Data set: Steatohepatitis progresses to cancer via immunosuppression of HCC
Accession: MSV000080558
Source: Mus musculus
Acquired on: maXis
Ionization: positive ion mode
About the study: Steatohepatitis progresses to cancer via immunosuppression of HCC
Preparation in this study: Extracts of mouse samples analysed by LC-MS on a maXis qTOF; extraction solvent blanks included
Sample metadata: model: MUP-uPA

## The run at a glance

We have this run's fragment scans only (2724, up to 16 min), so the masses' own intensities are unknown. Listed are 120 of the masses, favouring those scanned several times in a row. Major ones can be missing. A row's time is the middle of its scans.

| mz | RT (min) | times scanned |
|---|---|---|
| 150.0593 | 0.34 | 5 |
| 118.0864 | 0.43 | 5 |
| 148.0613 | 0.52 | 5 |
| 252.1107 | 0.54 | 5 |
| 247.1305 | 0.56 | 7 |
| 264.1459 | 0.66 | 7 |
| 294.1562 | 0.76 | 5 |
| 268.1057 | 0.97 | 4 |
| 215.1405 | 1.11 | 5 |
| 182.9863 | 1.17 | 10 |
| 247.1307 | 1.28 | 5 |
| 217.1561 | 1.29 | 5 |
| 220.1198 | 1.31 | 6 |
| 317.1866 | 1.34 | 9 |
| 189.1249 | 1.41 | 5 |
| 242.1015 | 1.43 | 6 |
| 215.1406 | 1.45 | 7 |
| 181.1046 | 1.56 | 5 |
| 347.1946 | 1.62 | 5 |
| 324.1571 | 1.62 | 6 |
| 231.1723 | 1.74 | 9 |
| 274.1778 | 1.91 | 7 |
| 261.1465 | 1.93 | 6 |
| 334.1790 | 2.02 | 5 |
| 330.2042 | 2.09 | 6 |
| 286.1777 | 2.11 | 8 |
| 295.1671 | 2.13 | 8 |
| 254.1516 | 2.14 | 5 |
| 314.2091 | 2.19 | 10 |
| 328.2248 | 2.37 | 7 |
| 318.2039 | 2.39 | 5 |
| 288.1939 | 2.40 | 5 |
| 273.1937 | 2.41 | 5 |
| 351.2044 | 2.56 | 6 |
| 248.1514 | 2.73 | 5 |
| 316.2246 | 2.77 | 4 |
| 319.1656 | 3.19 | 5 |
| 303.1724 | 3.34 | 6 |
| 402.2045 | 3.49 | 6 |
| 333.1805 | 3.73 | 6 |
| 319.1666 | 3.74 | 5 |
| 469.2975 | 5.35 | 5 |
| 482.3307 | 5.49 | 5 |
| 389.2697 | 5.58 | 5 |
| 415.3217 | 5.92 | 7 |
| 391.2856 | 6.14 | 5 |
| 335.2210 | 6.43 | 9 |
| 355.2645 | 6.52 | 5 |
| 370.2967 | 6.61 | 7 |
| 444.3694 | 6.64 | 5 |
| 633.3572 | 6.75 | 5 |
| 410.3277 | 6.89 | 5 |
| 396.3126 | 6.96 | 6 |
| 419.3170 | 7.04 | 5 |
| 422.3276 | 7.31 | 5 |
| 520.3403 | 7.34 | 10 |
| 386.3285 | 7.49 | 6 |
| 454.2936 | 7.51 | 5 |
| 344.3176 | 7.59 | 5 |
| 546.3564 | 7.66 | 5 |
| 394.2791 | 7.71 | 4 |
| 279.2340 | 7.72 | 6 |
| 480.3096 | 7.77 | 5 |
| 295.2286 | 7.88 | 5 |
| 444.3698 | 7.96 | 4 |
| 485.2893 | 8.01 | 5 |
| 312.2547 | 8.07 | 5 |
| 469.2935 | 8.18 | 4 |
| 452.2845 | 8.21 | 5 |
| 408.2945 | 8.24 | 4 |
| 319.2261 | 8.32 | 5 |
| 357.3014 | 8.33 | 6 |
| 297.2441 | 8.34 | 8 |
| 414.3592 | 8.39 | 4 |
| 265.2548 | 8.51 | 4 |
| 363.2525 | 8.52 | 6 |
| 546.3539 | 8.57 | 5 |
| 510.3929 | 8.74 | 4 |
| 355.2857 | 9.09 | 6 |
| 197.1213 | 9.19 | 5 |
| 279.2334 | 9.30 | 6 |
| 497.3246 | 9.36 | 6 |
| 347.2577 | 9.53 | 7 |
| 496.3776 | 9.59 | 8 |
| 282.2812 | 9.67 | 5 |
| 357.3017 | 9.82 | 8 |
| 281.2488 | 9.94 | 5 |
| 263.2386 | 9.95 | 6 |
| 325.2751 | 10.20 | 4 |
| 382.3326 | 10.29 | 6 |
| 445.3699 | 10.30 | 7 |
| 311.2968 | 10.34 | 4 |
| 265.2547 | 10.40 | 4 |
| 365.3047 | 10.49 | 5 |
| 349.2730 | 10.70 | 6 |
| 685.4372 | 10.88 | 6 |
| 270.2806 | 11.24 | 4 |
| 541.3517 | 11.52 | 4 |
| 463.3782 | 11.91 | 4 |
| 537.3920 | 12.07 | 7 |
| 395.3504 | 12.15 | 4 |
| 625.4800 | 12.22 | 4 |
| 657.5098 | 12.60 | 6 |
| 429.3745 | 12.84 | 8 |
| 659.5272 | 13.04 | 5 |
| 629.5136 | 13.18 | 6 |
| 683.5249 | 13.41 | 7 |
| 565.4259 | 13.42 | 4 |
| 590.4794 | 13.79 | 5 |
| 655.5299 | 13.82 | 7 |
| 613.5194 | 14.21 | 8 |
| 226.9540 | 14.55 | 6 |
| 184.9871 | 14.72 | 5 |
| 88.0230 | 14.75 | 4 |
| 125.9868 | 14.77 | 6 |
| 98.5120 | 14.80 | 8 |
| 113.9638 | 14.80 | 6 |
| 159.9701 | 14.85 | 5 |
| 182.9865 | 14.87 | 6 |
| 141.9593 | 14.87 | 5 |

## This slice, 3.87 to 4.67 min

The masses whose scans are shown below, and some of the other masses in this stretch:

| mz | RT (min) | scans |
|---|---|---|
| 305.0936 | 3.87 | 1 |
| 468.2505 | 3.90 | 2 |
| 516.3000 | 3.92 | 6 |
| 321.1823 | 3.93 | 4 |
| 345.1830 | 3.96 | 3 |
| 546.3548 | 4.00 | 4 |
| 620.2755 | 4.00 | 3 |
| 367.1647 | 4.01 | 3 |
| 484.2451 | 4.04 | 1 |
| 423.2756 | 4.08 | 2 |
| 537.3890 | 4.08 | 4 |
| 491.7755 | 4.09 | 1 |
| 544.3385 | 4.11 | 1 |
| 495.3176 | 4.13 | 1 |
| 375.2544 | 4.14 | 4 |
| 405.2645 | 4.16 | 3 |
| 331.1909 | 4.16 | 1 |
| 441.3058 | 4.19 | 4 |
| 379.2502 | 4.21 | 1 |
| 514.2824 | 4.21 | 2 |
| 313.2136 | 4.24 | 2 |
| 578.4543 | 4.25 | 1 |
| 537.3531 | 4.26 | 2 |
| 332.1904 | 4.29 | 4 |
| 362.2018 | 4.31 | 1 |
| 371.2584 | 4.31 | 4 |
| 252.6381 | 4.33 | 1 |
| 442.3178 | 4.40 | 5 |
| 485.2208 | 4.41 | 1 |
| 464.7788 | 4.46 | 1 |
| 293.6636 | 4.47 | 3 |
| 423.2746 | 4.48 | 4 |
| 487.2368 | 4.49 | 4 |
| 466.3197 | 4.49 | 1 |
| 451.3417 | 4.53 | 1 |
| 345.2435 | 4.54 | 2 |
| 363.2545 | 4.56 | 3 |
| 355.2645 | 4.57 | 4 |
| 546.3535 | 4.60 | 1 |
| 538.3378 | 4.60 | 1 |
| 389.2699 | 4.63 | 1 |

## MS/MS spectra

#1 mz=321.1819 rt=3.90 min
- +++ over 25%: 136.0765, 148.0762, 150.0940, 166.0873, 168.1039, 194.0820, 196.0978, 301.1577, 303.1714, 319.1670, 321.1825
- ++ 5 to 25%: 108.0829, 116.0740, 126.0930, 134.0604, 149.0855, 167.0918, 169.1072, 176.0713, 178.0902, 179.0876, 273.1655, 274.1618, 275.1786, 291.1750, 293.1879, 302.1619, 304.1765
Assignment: Likely formula C17H24N2O4 ([M+H]+, ion C17H25N2O4+). Estimated probability 0.95.
Peak formulas, by exact mass: 321.1825 precursor | 303.1714 C17H23N2O3+ (loss of H2O) | 293.1879 C16H25N2O3+ (loss of CO) | 275.1786 C16H23N2O2+ (loss of CH2O2) | 196.0978 C10H14NO3+ | 194.0820 C10H12NO3+ | 179.0876 C14H11+ | 176.0713 C10H10NO2+ | 168.1039 C9H14NO2+ | 166.0873 C9H12NO2+ | 148.0762 C9H10NO+ | 136.0765 C8H10NO+ | 134.0604 C8H8NO+ | 126.0930 C7H12NO+ | 108.0829 C7H10N+

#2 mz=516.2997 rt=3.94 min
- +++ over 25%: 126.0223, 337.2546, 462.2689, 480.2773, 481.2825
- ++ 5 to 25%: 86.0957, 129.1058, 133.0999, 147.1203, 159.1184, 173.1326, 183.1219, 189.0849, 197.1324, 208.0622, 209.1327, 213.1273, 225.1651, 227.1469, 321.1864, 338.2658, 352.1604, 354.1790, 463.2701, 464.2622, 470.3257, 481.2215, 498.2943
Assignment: [M+H]+ of C26H45NO7S. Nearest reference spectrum Taurocholic acid, CC(CCC(=O)NCCS(=O)(=O)O)C1CCC2C3C(O)CC4CC(O)CCC4(C)C3CC(O)C12C; the fit is partial, so an isomer is as likely. Alternative with the same formula: taurohyocholic acid (CC(CCC(=O)NCCS(=O)(=O)O)C1CCC2C3C(O)C(O)C4CC(O)CCC4(C)C3CCC12C). Belongs to Lipids and lipid-like molecules / Steroids and steroid derivatives.
Peak formulas, by exact mass: 498.2943 C26H44NO6S+ (loss of H2O) | 480.2773 C26H42NO5S+ (loss of 2 H2O) | 462.2689 C26H40NO4S+ (loss of 3 H2O) | 227.1469 C13H23OS+ | 225.1651 C17H21+ | 209.1327 C16H17+ | 183.1219 C11H19S+ | 159.1184 C12H15+ | 147.1203 C8H19S+ | 133.0999 C10H13+ | 126.0223 C2H8NO3S+

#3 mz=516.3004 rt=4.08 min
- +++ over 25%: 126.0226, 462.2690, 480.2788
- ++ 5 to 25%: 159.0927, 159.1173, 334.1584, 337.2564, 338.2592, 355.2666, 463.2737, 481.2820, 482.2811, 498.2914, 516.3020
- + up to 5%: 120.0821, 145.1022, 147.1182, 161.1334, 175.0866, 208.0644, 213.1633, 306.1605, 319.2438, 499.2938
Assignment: Tentative: taurohyocholic acid (C26H45NO7S, [M+H]+), CC(CCC(=O)NCCS(=O)(=O)O)C1CCC2C3C(O)C(O)C4CC(O)CCC4(C)C3CCC12C, or a close isomer. Compound class: Steroids and steroid derivatives.
Peak formulas, by exact mass: 516.3020 precursor | 498.2914 C26H44NO6S+ (loss of H2O) | 480.2788 C26H42NO5S+ (loss of 2 H2O) | 462.2690 C26H40NO4S+ (loss of 3 H2O) | 126.0226 C2H8NO3S+

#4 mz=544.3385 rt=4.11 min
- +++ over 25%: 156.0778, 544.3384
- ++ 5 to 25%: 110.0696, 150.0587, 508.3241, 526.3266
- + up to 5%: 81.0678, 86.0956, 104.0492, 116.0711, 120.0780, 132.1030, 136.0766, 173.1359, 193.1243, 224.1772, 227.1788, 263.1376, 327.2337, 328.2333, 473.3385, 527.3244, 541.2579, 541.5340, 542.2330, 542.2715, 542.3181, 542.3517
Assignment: Ion formula probably C30H46N3O6+. Estimated probability 0.55.
Peak formulas, by exact mass: 544.3384 precursor | 526.3266 C30H44N3O5+ (loss of H2O) | 508.3241 C30H42N3O4+ (loss of 2 H2O) | 473.3385 C28H45N2O4+ (loss of C2HNO2) | 327.2337 C22H31O2+ | 227.1788 C17H23+ | 224.1772 C12H22N3O+ | 193.1243 C12H17O2+ | 156.0778 C6H10N3O2+ | 136.0766 C8H10NO+ | 132.1030 C6H14NO2+ | 120.0780 C3H10N3O2+ | 116.0711 C5H10NO2+ | 104.0492 C7H6N+ | 86.0956 C5H12N+

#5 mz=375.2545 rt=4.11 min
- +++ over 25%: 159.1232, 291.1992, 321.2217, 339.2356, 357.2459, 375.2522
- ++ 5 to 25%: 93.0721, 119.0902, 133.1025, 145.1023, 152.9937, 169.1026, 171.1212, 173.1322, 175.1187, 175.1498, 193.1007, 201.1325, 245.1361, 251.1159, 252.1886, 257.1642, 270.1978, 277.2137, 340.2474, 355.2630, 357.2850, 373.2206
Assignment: Ion formula C23H35O4+; adduct and structure open. Estimated probability 0.98. Likely class: Steroids and steroid derivatives.
Peak formulas, by exact mass: 375.2522 precursor | 357.2459 C23H33O3+ (loss of H2O) | 339.2356 C23H31O2+ (loss of 2 H2O) | 321.2217 C23H29O+ (loss of 3 H2O) | 291.1992 C18H27O3+ (loss of C5H8O) | 277.2137 C18H29O2+ (loss of C5H6O2) | 193.1007 C15H13+ | 175.1498 C13H19+ | 173.1322 C13H17+ | 169.1026 C13H13+ | 145.1023 C11H13+ | 133.1025 C10H13+

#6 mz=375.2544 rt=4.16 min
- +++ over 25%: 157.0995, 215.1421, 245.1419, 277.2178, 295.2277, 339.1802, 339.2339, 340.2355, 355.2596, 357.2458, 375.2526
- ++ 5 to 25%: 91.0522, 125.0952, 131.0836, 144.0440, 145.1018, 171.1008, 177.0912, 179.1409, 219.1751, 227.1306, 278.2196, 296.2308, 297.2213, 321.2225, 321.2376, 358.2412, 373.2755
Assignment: Ion formula C23H35O4+; adduct and structure open. Estimated probability 0.94.
Peak formulas, by exact mass: 375.2526 precursor | 357.2458 C23H33O3+ (loss of H2O) | 339.2339 C23H31O2+ (loss of 2 H2O) | 321.2225 C23H29O+ (loss of 3 H2O) | 297.2213 C21H29O+ (loss of C2H6O3) | 295.2277 C18H31O3+ (loss of C5H4O) | 277.2178 C18H29O2+ (loss of C5H6O2) | 227.1306 C12H19O4+ | 219.1751 C15H23O+ | 215.1421 C15H19O+ | 177.0912 C11H13O2+ | 171.1008 C9H15O3+ | 145.1018 C11H13+ | 125.0952 C8H13O+
Ranked candidates for C23H34O4 [M+H]+: Calcitroate, C=C1C(=CC=C2CCCC3(C)C2CCC3C(C)CC(=O)O)CC(O)CC1O, p=0.07 | Digitoxigenin, CC12CCC(O)CC1CCC1C2CCC2(C)C(C3=CC(=O)OC3)CCC12O, p=0.03 | not listed, p=0.90

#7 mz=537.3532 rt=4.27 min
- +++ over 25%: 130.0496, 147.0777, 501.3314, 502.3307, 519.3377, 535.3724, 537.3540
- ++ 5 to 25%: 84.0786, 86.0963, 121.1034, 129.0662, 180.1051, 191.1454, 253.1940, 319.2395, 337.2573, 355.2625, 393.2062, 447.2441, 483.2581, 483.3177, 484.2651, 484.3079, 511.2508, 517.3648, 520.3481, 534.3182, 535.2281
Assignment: Ion formula C29H49N2O7+; adduct and structure open. Estimated probability 0.91. Likely class: Steroids and steroid derivatives.
Peak formulas, by exact mass: 537.3540 precursor | 501.3314 C29H45N2O5+ (loss of 2 H2O) | 484.3079 C29H42NO5+ (loss of 2 H2O + NH3) | 483.3177 C29H43N2O4+ (loss of 3 H2O) | 393.2062 C20H29N2O6+ | 337.2573 C17H37O6+ | 319.2395 C19H31N2O2+ | 191.1454 C13H19O+ | 147.0777 C5H11N2O3+ | 130.0496 C5H8NO3+ | 129.0662 C5H9N2O2+ | 121.1034 C9H13+ | 86.0963 C5H12N+

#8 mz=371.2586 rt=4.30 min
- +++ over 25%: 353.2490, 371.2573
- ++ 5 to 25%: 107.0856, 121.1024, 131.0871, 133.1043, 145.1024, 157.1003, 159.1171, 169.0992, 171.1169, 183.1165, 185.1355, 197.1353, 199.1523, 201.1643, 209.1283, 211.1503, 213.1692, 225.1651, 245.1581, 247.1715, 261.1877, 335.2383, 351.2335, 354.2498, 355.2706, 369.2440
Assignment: Ion formula C24H35O3+; adduct and structure open. Estimated probability 0.98. Likely class: Steroids and steroid derivatives. May be an in-source fragment.
Peak formulas, by exact mass: 371.2573 precursor | 353.2490 C24H33O2+ (loss of H2O) | 335.2383 C24H31O+ (loss of 2 H2O) | 261.1877 C17H25O2+ | 247.1715 C16H23O2+ | 225.1651 C17H21+ | 211.1503 C16H19+ | 201.1643 C15H21+ | 197.1353 C15H17+ | 183.1165 C14H15+ | 171.1169 C13H15+ | 159.1171 C12H15+ | 157.1003 C12H13+ | 145.1024 C11H13+ | 131.0871 C10H11+ | 121.1024 C9H13+ | 107.0856 C8H11+

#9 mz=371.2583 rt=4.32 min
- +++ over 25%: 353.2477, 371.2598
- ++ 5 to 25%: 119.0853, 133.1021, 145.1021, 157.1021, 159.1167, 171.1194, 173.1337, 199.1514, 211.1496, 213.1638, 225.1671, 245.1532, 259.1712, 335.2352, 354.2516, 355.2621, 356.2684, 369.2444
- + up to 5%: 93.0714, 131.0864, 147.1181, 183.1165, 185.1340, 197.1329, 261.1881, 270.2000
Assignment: Level 3: related to the [M+H-2H2O]+ ion of cholic acid, CC(CCC(=O)O)C1CCC2C3C(O)CC4CC(O)CCC4(C)C3CC(O)C12C, with -H2 (-2.0157 Da). 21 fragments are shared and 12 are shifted. That gives C24H35O3+. The scaffold is a hypothesis.
Peak formulas, by exact mass: 371.2598 precursor | 353.2477 C24H33O2+ (loss of H2O) | 335.2352 C24H31O+ (loss of 2 H2O) | 261.1881 C17H25O2+ | 259.1712 C17H23O2+ | 245.1532 C16H21O2+ | 225.1671 C17H21+ | 213.1638 C16H21+ | 211.1496 C16H19+ | 197.1329 C15H17+ | 185.1340 C14H17+ | 183.1165 C14H15+ | 173.1337 C13H17+ | 159.1167 C12H15+ | 157.1021 C12H13+ | 147.1181 C11H15+ | 145.1021 C11H13+ | 133.1021 C10H13+ | 131.0864 C10H11+ | 119.0853 C9H11+

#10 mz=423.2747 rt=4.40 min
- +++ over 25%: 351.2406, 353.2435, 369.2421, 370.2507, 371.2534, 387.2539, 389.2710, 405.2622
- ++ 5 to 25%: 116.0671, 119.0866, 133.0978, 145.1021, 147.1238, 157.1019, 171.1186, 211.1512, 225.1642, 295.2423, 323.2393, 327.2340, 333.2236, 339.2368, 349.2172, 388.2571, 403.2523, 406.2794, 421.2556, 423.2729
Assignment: Ion formula C24H39O6+; adduct and structure open. Estimated probability 0.91.
Peak formulas, by exact mass: 423.2729 precursor | 405.2622 C24H37O5+ (loss of H2O) | 387.2539 C24H35O4+ (loss of 2 H2O) | 369.2421 C24H33O3+ (loss of 3 H2O) | 339.2368 C23H31O2+ | 333.2236 C24H29O+ | 327.2340 C22H31O2+ | 323.2393 C23H31O+ | 295.2423 C22H31+ | 225.1642 C17H21+ | 211.1512 C16H19+ | 171.1186 C13H15+ | 157.1019 C12H13+ | 145.1021 C11H13+ | 119.0866 C9H11+

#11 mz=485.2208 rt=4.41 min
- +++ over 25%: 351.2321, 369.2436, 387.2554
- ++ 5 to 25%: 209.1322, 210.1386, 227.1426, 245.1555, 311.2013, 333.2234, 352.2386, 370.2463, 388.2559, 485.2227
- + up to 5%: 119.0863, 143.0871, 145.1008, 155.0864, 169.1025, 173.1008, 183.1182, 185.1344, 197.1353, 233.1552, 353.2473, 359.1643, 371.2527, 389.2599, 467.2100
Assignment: Ion formula C24H37O8S+; adduct and structure open. Estimated probability 0.99. Likely class: Steroids and steroid derivatives.
Peak formulas, by exact mass: 485.2227 precursor | 467.2100 C24H35O7S+ (loss of H2O) | 387.2554 C24H35O4+ (loss of H2O4S) | 369.2436 C21H37O3S+ | 351.2321 C21H35O2S+ | 333.2234 C21H33OS+ | 227.1426 C16H19O+ | 209.1322 C16H17+ | 183.1182 C14H15+ | 155.0864 C12H11+ | 143.0871 C11H11+

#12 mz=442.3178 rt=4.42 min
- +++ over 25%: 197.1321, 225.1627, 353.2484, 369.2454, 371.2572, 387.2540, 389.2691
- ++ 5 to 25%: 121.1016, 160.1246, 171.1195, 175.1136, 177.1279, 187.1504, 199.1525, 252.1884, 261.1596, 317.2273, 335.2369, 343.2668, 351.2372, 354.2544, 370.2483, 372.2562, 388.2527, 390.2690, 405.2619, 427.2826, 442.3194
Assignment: Ion formula C24H44NO6+; adduct and structure open. Estimated probability 0.98. Likely class: Steroids and steroid derivatives.
Peak formulas, by exact mass: 442.3194 precursor | 390.2690 C23H36NO4+ | 389.2691 C24H37O4+ (loss of 2 H2O + NH3) | 372.2562 C23H34NO3+ | 371.2572 C24H35O3+ | 353.2484 C24H33O2+ | 343.2668 C23H35O2+ | 225.1627 C17H21+ | 197.1321 C15H17+ | 187.1504 C14H19+ | 177.1279 C12H17O+ | 175.1136 C12H15O+ | 121.1016 C9H13+

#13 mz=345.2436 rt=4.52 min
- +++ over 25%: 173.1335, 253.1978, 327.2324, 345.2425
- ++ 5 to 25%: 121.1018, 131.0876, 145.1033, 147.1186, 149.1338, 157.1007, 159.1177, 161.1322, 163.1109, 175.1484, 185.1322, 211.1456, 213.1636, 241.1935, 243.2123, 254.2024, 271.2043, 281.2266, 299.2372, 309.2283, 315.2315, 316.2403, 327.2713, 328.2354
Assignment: Ion formula C22H33O3+; adduct and structure open. Estimated probability 1.00.
Peak formulas, by exact mass: 345.2425 precursor | 327.2324 C22H31O2+ (loss of H2O) | 315.2315 C21H31O2+ (loss of CH2O) | 299.2372 C21H31O+ (loss of CH2O2) | 281.2266 C21H29+ (loss of CH2O2 + H2O) | 271.2043 C19H27O+ (loss of C3H6O2) | 253.1978 C19H25+ (loss of C3H8O3) | 243.2123 C18H27+ | 241.1935 C18H25+ | 213.1636 C16H21+ | 185.1322 C14H17+ | 175.1484 C13H19+ | 173.1335 C13H17+ | 163.1109 C11H15O+ | 161.1322 C12H17+ | 159.1177 C12H15+ | 157.1007 C12H13+ | 149.1338 C11H17+ | 147.1186 C11H15+ | 145.1033 C11H13+ | 131.0876 C10H11+ | 121.1018 C9H13+

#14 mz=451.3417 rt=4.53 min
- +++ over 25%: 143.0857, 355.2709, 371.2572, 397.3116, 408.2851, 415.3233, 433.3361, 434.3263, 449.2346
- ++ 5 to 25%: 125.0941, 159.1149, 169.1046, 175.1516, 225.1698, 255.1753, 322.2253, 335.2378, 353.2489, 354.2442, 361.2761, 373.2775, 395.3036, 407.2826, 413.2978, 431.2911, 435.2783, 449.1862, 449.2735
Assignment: Precursor loses 2 H2O to 415.3233, 3 H2O to 397.3116.

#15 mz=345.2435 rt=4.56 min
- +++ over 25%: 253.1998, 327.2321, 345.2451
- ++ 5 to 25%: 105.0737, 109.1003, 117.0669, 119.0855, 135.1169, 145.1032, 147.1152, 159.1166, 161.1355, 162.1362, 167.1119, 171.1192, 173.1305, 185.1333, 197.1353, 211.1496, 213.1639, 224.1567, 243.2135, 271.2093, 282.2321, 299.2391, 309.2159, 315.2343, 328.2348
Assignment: Ion formula C22H33O3+; adduct and structure open. Estimated probability 1.00.
Peak formulas, by exact mass: 345.2451 precursor | 327.2321 C22H31O2+ (loss of H2O) | 315.2343 C21H31O2+ (loss of CH2O) | 299.2391 C21H31O+ (loss of CH2O2) | 271.2093 C19H27O+ (loss of C3H6O2) | 243.2135 C18H27+ | 213.1639 C16H21+ | 211.1496 C16H19+ | 197.1353 C15H17+ | 185.1333 C14H17+ | 171.1192 C13H15+ | 159.1166 C12H15+ | 145.1032 C11H13+ | 135.1169 C10H15+ | 119.0855 C9H11+ | 109.1003 C8H13+

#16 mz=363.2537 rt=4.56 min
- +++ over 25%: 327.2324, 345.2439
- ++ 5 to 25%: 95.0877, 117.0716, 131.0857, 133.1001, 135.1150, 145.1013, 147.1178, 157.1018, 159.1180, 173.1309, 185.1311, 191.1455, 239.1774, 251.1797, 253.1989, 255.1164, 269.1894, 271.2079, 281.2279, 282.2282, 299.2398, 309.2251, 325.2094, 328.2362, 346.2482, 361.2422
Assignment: Ion formula C22H35O4+; adduct and structure open. Estimated probability 1.00. Likely class: Steroids and steroid derivatives.
Peak formulas, by exact mass: 345.2439 C22H33O3+ (loss of H2O) | 327.2324 C22H31O2+ (loss of 2 H2O) | 309.2251 C22H29O+ (loss of 3 H2O) | 299.2398 C21H31O+ (loss of CH2O2 + H2O) | 281.2279 C21H29+ | 271.2079 C19H27O+ (loss of C3H8O3) | 269.1894 C19H25O+ | 251.1797 C19H23+ | 191.1455 C13H19O+ | 185.1311 C14H17+ | 173.1309 C13H17+ | 159.1180 C12H15+ | 157.1018 C12H13+ | 147.1178 C11H15+ | 145.1013 C11H13+ | 133.1001 C10H13+ | 131.0857 C10H11+ | 117.0716 C9H9+ | 95.0877 C7H11+

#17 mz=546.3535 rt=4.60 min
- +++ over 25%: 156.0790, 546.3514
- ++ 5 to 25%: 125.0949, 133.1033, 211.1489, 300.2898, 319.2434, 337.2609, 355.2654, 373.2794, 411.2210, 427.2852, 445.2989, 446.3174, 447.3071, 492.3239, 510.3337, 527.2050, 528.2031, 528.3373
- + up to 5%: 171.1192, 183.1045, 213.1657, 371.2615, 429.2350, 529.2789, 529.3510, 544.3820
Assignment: [M+H]+ of C30H47N3O6; a weak lead is His-CA, CC(CCC(=O)NC(Cc1cnc[nH]1)C(=O)O)C1CCC2C3C(O)CC4CC(O)CCC4(C)C3CC(O)C12C or something close to it. Estimated probability 0.58. Likely class: Steroids and steroid derivatives.
Peak formulas, by exact mass: 546.3514 precursor | 510.3337 C30H44N3O4+ (loss of 2 H2O) | 492.3239 C30H42N3O3+ (loss of 3 H2O) | 446.3174 C29H40N3O+ | 445.2989 C27H41O5+ | 429.2350 C24H33N2O5+ | 371.2615 C24H35O3+ | 355.2654 C24H35O2+ | 319.2434 C24H31+ | 300.2898 C18H38NO2+ | 213.1657 C16H21+ | 211.1489 C16H19+ | 171.1192 C13H15+ | 133.1033 C10H13+
Ranked candidates for C30H47N3O6 [M+H]+: His-CA, CC(CCC(=O)NC(Cc1cnc[nH]1)C(=O)O)C1CCC2C3C(O)CC4CC(O)CCC4(C)C3CC(O)C12C, p=0.23 | CC(CCC(=O)c1ncc(CC(N)C(=O)O)[nH]1)C1CCC2C3C(O)CC4CC(O)CCC4(C)C3CC(O)C12C, p=0.08 | not listed, p=0.69

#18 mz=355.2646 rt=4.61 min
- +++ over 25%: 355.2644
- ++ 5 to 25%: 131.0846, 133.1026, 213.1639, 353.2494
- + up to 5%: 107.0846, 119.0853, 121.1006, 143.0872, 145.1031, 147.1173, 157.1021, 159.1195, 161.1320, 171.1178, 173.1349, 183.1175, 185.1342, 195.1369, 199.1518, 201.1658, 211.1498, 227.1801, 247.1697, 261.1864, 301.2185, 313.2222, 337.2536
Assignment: Ion formula C24H35O2+; adduct and structure open. Estimated probability 0.99.
Peak formulas, by exact mass: 355.2644 precursor | 337.2536 C24H33O+ (loss of H2O) | 301.2185 C20H29O2+ (loss of C4H6) | 261.1864 C17H25O2+ (loss of C7H10) | 247.1697 C16H23O2+ | 227.1801 C17H23+ | 213.1639 C16H21+ | 211.1498 C16H19+ | 201.1658 C15H21+ | 195.1369 C12H19O2+ | 185.1342 C14H17+ | 183.1175 C14H15+ | 173.1349 C13H17+ | 171.1178 C13H15+ | 161.1320 C12H17+ | 157.1021 C12H13+ | 147.1173 C11H15+ | 145.1031 C11H13+ | 143.0872 C11H11+ | 133.1026 C10H13+ | 131.0846 C10H11+ | 121.1006 C9H13+ | 119.0853 C9H11+ | 107.0846 C8H11+

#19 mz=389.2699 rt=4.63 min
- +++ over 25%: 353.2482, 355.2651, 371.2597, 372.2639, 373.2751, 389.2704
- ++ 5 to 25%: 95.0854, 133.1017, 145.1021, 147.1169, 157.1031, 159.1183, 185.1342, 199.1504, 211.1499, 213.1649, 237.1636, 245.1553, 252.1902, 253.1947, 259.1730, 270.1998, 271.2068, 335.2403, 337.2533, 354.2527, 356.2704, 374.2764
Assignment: Ion formula C24H37O4+; adduct and structure open. Estimated probability 1.00. Likely class: Steroids and steroid derivatives. May be an in-source fragment.
Peak formulas, by exact mass: 389.2704 precursor | 371.2597 C24H35O3+ (loss of H2O) | 353.2482 C24H33O2+ (loss of 2 H2O) | 335.2403 C24H31O+ (loss of 3 H2O) | 271.2068 C19H27O+ | 259.1730 C17H23O2+ | 253.1947 C19H25+ | 245.1553 C16H21O2+ | 213.1649 C16H21+ | 211.1499 C16H19+ | 199.1504 C15H19+ | 185.1342 C14H17+ | 159.1183 C12H15+ | 157.1031 C12H13+ | 147.1169 C11H15+ | 145.1021 C11H13+ | 133.1017 C10H13+ | 95.0854 C7H11+

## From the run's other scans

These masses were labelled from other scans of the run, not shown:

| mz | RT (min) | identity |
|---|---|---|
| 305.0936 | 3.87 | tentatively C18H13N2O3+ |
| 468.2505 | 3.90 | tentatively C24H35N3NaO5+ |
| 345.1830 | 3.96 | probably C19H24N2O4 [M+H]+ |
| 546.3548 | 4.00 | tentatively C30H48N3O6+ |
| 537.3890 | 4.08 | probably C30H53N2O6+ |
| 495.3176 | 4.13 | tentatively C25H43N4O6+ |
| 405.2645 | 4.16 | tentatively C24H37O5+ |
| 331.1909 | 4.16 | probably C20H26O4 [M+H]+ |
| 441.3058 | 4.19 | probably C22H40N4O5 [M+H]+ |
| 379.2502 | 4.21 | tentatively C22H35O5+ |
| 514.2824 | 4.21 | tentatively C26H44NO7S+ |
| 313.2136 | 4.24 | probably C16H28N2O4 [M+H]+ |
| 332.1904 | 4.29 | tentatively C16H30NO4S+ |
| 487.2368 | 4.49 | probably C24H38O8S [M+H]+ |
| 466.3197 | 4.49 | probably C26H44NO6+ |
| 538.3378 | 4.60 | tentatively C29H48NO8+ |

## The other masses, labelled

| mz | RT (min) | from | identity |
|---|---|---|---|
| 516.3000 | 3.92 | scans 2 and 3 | tentatively Taurocholic acid or an isomer, C26H45NO7S [M+H]+ |
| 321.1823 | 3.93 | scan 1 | probably C17H24N2O4 [M+H]+ |
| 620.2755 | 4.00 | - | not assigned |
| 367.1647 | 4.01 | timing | probably [M+Na]+ of the molecule that gives 345.1830 (C19H24N2O4) |
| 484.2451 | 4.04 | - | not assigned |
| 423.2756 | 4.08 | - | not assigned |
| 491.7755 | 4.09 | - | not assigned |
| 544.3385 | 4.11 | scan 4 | tentatively C30H46N3O6+ |
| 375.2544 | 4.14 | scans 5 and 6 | C23H35O4+ |
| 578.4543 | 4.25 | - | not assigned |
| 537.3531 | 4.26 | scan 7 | C29H49N2O7+ |
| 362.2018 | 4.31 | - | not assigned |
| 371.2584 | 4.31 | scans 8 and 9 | C24H35O3+ |
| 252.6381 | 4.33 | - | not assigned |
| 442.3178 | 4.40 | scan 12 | C24H44NO6+ |
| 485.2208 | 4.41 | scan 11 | C24H37O8S+ |
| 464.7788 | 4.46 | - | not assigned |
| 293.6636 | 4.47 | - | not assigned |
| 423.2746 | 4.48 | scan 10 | C24H39O6+ |
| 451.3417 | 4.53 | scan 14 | not assigned |
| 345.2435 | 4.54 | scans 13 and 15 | C22H33O3+ |
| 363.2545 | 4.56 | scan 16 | C22H35O4+ |
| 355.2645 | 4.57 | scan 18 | C24H35O2+ |
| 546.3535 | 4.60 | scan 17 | tentatively His-CA or an isomer, C30H47N3O6 [M+H]+ |
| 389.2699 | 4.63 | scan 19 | C24H37O4+ |

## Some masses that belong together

- At 3.96 min, 2 masses probably come from one molecule, C19H24N2O4: 345.1830 [M+H]+ and 367.1647 [M+Na]+.